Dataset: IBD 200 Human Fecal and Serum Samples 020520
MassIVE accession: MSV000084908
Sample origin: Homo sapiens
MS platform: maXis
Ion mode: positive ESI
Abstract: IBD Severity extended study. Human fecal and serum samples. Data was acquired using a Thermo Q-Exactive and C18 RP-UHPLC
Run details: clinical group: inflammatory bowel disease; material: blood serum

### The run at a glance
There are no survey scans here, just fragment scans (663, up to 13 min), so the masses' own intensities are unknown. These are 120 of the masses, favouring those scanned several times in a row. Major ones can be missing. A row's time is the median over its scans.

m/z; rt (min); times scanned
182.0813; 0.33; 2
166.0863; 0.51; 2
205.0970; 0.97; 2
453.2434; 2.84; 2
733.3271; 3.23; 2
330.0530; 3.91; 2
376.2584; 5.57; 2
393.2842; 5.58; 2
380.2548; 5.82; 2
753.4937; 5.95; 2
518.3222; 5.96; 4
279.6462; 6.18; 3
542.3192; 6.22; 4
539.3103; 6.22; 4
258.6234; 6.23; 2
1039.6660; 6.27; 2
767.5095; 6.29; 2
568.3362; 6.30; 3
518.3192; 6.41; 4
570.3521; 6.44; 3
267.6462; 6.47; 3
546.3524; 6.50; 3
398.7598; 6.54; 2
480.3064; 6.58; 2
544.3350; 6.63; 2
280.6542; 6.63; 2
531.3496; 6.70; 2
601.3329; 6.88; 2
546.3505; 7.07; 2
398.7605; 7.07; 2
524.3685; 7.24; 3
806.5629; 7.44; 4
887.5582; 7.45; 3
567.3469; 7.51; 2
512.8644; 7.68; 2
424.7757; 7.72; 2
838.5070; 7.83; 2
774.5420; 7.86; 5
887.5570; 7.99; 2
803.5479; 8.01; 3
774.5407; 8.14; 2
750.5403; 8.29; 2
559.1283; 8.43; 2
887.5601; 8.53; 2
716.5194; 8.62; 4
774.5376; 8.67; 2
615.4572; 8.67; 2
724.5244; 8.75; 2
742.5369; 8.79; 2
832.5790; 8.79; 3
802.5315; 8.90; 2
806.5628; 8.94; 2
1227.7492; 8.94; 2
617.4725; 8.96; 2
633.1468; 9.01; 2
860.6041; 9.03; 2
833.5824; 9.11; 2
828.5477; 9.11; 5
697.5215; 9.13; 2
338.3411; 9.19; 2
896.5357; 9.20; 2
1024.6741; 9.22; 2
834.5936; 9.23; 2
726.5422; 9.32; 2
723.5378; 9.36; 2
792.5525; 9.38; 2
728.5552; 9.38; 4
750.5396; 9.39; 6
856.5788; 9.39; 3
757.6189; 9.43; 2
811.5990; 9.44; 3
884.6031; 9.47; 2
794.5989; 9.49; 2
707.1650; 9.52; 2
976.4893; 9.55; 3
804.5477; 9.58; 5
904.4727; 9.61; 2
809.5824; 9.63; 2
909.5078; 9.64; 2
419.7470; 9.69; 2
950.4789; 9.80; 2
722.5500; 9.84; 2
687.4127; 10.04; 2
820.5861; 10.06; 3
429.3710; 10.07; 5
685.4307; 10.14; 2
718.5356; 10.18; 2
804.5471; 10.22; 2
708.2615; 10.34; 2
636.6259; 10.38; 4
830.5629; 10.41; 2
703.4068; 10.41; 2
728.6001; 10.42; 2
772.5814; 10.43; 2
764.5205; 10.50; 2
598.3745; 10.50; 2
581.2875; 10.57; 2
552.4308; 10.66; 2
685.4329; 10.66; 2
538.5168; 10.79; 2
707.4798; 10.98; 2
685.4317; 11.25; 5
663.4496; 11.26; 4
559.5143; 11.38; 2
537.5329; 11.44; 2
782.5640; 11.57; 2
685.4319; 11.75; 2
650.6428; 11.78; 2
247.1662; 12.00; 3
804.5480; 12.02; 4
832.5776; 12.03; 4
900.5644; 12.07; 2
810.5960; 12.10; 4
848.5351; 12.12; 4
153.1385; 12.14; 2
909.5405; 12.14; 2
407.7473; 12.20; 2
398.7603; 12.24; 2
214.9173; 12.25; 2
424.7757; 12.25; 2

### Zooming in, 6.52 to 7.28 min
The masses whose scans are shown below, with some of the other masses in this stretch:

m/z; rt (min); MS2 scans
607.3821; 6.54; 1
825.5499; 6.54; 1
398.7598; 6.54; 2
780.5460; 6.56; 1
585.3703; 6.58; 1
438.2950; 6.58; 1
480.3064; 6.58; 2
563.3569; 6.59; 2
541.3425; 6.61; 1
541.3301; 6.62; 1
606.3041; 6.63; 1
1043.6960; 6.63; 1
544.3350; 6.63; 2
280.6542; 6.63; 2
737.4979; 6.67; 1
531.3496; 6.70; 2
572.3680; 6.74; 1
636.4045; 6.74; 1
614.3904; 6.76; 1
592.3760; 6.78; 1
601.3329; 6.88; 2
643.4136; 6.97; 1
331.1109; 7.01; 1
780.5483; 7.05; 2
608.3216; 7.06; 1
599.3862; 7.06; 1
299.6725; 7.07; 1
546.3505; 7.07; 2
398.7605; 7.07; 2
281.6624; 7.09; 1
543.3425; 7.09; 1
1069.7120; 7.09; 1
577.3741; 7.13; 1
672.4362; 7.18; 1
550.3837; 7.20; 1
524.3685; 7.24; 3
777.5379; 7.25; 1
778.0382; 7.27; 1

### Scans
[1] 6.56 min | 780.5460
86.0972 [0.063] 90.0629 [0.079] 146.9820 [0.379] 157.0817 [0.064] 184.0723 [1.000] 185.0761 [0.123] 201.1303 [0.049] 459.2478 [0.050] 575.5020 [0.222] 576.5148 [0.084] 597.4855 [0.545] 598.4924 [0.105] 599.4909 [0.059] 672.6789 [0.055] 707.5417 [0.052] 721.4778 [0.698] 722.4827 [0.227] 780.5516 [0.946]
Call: Ion formula probably C42H80NNaO8P+.
Peak assignments:
- 86.0972 = C5H12N+
- 146.9820 = C2H5NaO4P+
- 459.2478 = C21H41NaO7P+
- 721.4778 = C39H71NaO8P+ (loss of C3H9N)
- 780.5516 = C42H80NNaO8P+ precursor

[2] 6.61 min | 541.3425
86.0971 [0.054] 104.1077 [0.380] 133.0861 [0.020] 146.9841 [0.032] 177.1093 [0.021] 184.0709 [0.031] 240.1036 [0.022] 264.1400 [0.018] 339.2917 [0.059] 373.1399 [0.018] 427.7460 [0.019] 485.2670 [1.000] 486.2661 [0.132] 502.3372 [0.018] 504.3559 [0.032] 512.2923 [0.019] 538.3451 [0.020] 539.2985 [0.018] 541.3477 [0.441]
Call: Low-mass fragments fit 104.1077 C5H14NO+, 86.0971 C5H12N+. Commonly read as 104.1077 (choline), though other structures fit.

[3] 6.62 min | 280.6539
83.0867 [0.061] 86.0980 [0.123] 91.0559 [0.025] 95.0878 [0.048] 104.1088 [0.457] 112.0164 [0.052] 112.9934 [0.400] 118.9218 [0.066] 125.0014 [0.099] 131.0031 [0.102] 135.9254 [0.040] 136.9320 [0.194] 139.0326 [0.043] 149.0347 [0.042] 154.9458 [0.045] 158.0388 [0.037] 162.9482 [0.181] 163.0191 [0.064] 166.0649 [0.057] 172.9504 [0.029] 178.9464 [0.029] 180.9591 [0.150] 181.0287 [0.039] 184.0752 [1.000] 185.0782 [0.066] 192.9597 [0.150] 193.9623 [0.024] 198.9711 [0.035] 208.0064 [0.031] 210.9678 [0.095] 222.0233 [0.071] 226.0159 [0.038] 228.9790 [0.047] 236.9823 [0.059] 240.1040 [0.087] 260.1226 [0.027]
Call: Reads as inorganic or metal-containing ion.

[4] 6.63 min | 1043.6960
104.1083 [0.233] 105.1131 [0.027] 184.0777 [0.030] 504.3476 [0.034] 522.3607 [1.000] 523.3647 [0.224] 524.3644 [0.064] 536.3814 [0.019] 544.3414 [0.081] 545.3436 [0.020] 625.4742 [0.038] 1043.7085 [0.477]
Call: Composition C52H105N2O14P2+; not identified further. Some main peaks are unassigned, so the spectrum may be mixed.

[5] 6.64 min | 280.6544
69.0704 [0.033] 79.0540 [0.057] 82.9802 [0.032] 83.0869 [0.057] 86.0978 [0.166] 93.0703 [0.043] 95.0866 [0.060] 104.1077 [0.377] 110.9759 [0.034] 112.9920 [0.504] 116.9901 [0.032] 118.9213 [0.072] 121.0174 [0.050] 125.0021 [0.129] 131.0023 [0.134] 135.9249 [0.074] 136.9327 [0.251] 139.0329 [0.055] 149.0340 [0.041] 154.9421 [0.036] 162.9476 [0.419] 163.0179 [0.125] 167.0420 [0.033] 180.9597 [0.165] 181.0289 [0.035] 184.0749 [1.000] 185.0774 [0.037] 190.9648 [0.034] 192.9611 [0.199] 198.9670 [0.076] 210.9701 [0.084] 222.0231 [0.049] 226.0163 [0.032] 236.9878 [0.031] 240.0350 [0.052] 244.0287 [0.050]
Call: Reads as inorganic or metal-containing ion.

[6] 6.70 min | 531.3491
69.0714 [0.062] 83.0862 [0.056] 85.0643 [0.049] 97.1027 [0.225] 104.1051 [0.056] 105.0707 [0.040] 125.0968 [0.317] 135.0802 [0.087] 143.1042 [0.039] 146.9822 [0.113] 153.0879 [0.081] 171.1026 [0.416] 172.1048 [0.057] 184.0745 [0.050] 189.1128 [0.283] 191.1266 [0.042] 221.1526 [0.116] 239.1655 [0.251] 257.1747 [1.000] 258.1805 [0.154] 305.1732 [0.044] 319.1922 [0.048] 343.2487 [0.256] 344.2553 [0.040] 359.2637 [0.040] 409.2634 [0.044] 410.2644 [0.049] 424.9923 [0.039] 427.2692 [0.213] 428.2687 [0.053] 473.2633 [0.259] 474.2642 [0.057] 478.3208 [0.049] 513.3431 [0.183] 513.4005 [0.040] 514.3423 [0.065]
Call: Ion formula probably C28H51O9+.
Peak assignments:
- 69.0714 = C5H9+
- 83.0862 = C6H11+
- 85.0643 = C5H9O+
- 97.1027 = C7H13+
- 105.0707 = C8H9+
- 125.0968 = C8H13O+
- 135.0802 = C9H11O+
- 171.1026 = C9H15O3+
- 189.1128 = C9H17O4+
- 239.1655 = C14H23O3+
- 257.1747 = C14H25O4+
- 343.2487 = C19H35O5+
- 427.2692 = C23H39O7+
- 513.3431 = C28H49O8+ (loss of H2O)
Ranked candidates for C28H50O9 [M+H]+:
- CC(C)(CO)COC(=O)CCCCCCCC(=O)OCC(C)(C)COC(=O)CCCCCCCC(=O)O (in silico), p=0.10
- none of these, p=0.90

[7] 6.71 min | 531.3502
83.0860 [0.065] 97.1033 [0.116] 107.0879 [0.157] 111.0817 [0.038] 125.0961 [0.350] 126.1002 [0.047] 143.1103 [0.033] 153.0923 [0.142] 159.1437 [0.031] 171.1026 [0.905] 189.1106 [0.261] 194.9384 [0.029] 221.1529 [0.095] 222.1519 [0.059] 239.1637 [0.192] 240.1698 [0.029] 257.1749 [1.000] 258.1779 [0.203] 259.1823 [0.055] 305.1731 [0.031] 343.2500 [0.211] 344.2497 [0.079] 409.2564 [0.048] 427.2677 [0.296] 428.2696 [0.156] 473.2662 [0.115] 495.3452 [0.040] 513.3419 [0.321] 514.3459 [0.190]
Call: Ion formula probably C28H51O9+.
Peak assignments:
- 83.0860 = C6H11+
- 125.0961 = C8H13O+
- 153.0923 = C9H13O2+
- 171.1026 = C9H15O3+
- 239.1637 = C14H23O3+
- 257.1749 = C14H25O4+
- 343.2500 = C19H35O5+
- 513.3419 = C28H49O8+ (loss of H2O)
Ranked candidates for C28H50O9 [M+H]+:
- CC(C)(CO)COC(=O)CCCCCCCC(=O)OCC(C)(C)COC(=O)CCCCCCCC(=O)O (in silico), p=0.10
- none of these, p=0.90

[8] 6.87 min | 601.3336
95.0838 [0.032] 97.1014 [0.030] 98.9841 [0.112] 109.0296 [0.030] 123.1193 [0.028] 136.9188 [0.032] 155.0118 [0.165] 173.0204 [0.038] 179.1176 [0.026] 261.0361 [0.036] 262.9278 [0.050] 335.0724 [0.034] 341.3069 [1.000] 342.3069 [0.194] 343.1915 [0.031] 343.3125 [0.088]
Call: Probably LPI 18:0, C27H53O12P, as [M+H]+.
Peak assignments:
- 98.9841 = H4O4P+
- 155.0118 = C3H8O5P+
- 341.3069 = C21H41O3+

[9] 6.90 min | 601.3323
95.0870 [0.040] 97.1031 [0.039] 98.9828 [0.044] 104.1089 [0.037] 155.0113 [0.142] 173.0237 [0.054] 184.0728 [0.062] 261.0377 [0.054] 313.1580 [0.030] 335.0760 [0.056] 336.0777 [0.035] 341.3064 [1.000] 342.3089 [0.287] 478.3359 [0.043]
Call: Probably LPI 18:0, C27H53O12P, as [M+H]+.
Peak assignments:
- 155.0113 = C3H8O5P+
- 261.0377 = C6H14O9P+
- 335.0760 = C9H20O11P+
- 341.3064 = C21H41O3+

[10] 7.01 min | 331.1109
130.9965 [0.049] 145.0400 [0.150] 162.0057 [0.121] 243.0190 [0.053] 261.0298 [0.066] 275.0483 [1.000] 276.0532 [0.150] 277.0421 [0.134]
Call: Likely COC(=O)c1sc(-c2ccc(OCC(C)C)c(C#N)c2)nc1C (C17H18N2O3S, [M+H]+). Class: Azoles.
Peak assignments:
- 145.0400 = C8H5N2O+
- 275.0483 = C13H11N2O3S+ (piece *Oc1ccc(-c2nc(C)c(C(=O)OC)s2)cc1C#N)
Ranked candidates for C17H18N2O3S [M+H]+:
- COC(=O)c1sc(-c2ccc(OCC(C)C)c(C#N)c2)nc1C, p=0.71
- none of these, p=0.29

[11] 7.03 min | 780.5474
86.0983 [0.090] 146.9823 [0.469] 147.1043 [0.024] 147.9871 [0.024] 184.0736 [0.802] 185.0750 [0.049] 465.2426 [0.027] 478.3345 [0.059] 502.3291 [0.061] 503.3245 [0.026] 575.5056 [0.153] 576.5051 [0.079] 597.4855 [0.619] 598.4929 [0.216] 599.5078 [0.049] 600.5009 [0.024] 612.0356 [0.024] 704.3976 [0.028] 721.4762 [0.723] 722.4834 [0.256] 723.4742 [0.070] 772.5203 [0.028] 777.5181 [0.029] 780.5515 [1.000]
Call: Ion formula probably C42H80NNaO8P+. Class: Glycerophospholipids.
Peak assignments:
- 146.9823 = C2H5NaO4P+
- 478.3345 = C24H49NO6P+
- 576.5051 = C36H66NO4+
- 598.4929 = C33H70NNaO4P+
- 780.5515 = C42H80NNaO8P+ precursor

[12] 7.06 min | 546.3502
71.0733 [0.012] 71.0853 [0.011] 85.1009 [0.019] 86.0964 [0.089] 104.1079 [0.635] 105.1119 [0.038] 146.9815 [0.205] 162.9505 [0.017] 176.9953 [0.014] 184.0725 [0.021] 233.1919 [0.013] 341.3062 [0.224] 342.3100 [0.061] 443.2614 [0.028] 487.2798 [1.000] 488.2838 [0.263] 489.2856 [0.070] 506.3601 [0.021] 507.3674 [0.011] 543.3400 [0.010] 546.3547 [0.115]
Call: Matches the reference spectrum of LPC 18:0: C26H54NO7P, ion [M+Na]+.
Peak assignments:
- 86.0964 = C5H12N+
- 104.1079 = C5H14NO+
- 146.9815 = C2H5NaO4P+
- 341.3062 = C21H41O3+
- 487.2798 = C23H45NaO7P+ (loss of C3H9N)
- 546.3547 = C26H54NNaO7P+ precursor

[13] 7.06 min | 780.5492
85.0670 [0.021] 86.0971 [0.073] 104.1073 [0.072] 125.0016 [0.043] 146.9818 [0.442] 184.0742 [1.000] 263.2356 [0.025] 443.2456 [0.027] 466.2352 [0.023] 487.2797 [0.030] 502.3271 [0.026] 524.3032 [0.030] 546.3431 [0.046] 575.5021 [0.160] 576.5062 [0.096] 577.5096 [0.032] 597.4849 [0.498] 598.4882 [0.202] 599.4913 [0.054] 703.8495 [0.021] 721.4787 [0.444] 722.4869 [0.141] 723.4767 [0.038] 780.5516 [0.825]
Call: Ion formula probably C42H80NNaO8P+. Class: Glycerophospholipids.
Peak assignments:
- 86.0971 = C5H12N+
- 104.1073 = C5H14NO+
- 146.9818 = C2H5NaO4P+
- 721.4787 = C39H71NaO8P+ (loss of C3H9N)
- 722.4869 = C39H72NaO8P+•
- 780.5516 = C42H80NNaO8P+ precursor

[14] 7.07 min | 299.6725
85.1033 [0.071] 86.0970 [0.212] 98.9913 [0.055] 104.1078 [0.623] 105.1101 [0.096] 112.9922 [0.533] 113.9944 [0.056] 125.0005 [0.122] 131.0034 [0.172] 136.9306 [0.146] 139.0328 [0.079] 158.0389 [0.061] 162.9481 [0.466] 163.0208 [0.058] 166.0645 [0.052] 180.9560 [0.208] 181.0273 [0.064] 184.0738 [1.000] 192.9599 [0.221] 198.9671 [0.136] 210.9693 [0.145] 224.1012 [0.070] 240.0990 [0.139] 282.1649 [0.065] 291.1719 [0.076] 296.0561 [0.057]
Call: Low-mass fragments fit 86.0970 C5H12N+.

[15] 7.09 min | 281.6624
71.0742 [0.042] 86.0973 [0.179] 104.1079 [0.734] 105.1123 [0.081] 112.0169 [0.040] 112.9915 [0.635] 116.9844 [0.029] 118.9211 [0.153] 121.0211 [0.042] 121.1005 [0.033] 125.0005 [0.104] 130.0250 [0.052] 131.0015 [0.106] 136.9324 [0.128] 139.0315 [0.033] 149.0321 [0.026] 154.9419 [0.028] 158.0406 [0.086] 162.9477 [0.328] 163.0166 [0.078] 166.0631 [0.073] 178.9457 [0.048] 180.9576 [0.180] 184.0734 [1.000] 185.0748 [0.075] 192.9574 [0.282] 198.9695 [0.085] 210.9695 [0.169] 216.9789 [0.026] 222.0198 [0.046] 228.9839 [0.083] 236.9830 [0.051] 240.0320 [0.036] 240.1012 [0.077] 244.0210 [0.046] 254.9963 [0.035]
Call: Unassigned.

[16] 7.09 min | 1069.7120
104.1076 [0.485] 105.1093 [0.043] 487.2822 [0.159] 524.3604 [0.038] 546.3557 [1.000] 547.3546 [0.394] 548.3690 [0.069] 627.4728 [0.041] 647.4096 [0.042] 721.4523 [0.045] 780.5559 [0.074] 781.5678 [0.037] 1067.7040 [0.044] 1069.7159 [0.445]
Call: Elutes with scan 12, and the two masses fit one molecule, C26H54NO7P, as [M+Na]+ there and [2M+Na]+ here. The ion is then C52H108N2NaO14P2+.

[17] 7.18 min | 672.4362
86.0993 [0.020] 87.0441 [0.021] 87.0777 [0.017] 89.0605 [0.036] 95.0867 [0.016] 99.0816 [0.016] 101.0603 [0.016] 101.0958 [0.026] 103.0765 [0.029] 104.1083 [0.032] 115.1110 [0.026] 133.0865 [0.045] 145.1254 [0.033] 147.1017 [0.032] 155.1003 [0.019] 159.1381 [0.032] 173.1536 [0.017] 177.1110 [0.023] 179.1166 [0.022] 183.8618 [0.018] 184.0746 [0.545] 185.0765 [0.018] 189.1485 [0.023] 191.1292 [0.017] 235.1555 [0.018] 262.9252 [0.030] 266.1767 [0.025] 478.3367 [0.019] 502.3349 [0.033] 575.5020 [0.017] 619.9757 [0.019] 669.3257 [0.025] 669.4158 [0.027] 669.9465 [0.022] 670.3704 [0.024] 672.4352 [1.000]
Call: Low-mass fragments fit 104.1083 C5H14NO+, 103.0765 C5H11O2+, 89.0605 C4H9O2+.

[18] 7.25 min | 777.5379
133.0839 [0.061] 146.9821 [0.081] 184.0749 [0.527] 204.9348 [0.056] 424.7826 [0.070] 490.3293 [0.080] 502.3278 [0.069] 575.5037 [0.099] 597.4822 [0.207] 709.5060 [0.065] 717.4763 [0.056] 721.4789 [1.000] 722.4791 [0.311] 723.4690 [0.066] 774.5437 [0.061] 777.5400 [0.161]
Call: Precursor loses C4H8 to 721.4789, C6H12O6 to 597.4822.

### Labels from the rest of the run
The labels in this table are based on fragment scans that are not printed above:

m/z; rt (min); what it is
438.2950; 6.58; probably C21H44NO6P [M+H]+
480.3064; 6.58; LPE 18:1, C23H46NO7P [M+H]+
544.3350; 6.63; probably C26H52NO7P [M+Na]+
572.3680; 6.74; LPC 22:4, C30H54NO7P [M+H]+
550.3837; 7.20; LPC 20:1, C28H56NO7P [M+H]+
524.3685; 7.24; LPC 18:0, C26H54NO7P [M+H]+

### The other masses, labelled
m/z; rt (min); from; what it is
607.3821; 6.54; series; likely a PEG-type polymer or detergent, in a series with steps of C2H4O
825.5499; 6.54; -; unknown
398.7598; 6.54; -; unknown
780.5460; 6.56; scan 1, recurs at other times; tentatively C42H80NNaO8P+ (perhaps background, or a peak's tail)
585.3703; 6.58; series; likely a PEG-type polymer or detergent, in a series with steps of C2H4O
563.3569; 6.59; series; likely a PEG-type polymer or detergent, in a series with steps of C2H4O
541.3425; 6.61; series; likely a PEG-type polymer or detergent, in a series with steps of C2H4O
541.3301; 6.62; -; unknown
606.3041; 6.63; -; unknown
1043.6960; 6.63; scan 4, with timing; probably [2M+H]+ of the molecule that gives 544.3350 (C26H52NO7P)
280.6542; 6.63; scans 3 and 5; probably an inorganic or metal-containing ion
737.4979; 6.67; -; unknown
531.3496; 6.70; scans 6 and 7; tentatively C28H51O9+
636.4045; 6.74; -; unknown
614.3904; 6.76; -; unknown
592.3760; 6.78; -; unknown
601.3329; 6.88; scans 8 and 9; likely LPI 18:0, C27H53O12P [M+H]+
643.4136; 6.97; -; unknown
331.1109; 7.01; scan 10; likely COC(=O)c1sc(-c2ccc(OCC(C)C)c(C#N)c2)nc1C, C17H18N2O3S [M+H]+
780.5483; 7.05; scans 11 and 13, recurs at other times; tentatively C42H80NNaO8P+ (perhaps background, or a peak's tail)
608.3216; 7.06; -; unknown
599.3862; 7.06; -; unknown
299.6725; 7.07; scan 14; unknown
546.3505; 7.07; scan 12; putatively LPC 18:0, C26H54NO7P [M+Na]+
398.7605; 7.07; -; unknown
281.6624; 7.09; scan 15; unknown
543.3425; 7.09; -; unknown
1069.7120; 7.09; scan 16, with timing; probably [2M+Na]+ of the molecule that gives 546.3505 (putatively LPC 18:0)
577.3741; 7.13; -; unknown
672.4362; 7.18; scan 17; unknown
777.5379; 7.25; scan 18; unknown
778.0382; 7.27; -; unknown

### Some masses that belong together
- At 6.63 min, 2 masses probably come from one molecule, C26H52NO7P: 544.3350 [M+Na]+ and 1043.6960 [2M+H]+.
- At 7.07 min, 2 masses probably come from one molecule, putatively LPC 18:0 (C26H54NO7P): 546.3505 [M+Na]+ and 1069.7120 [2M+Na]+.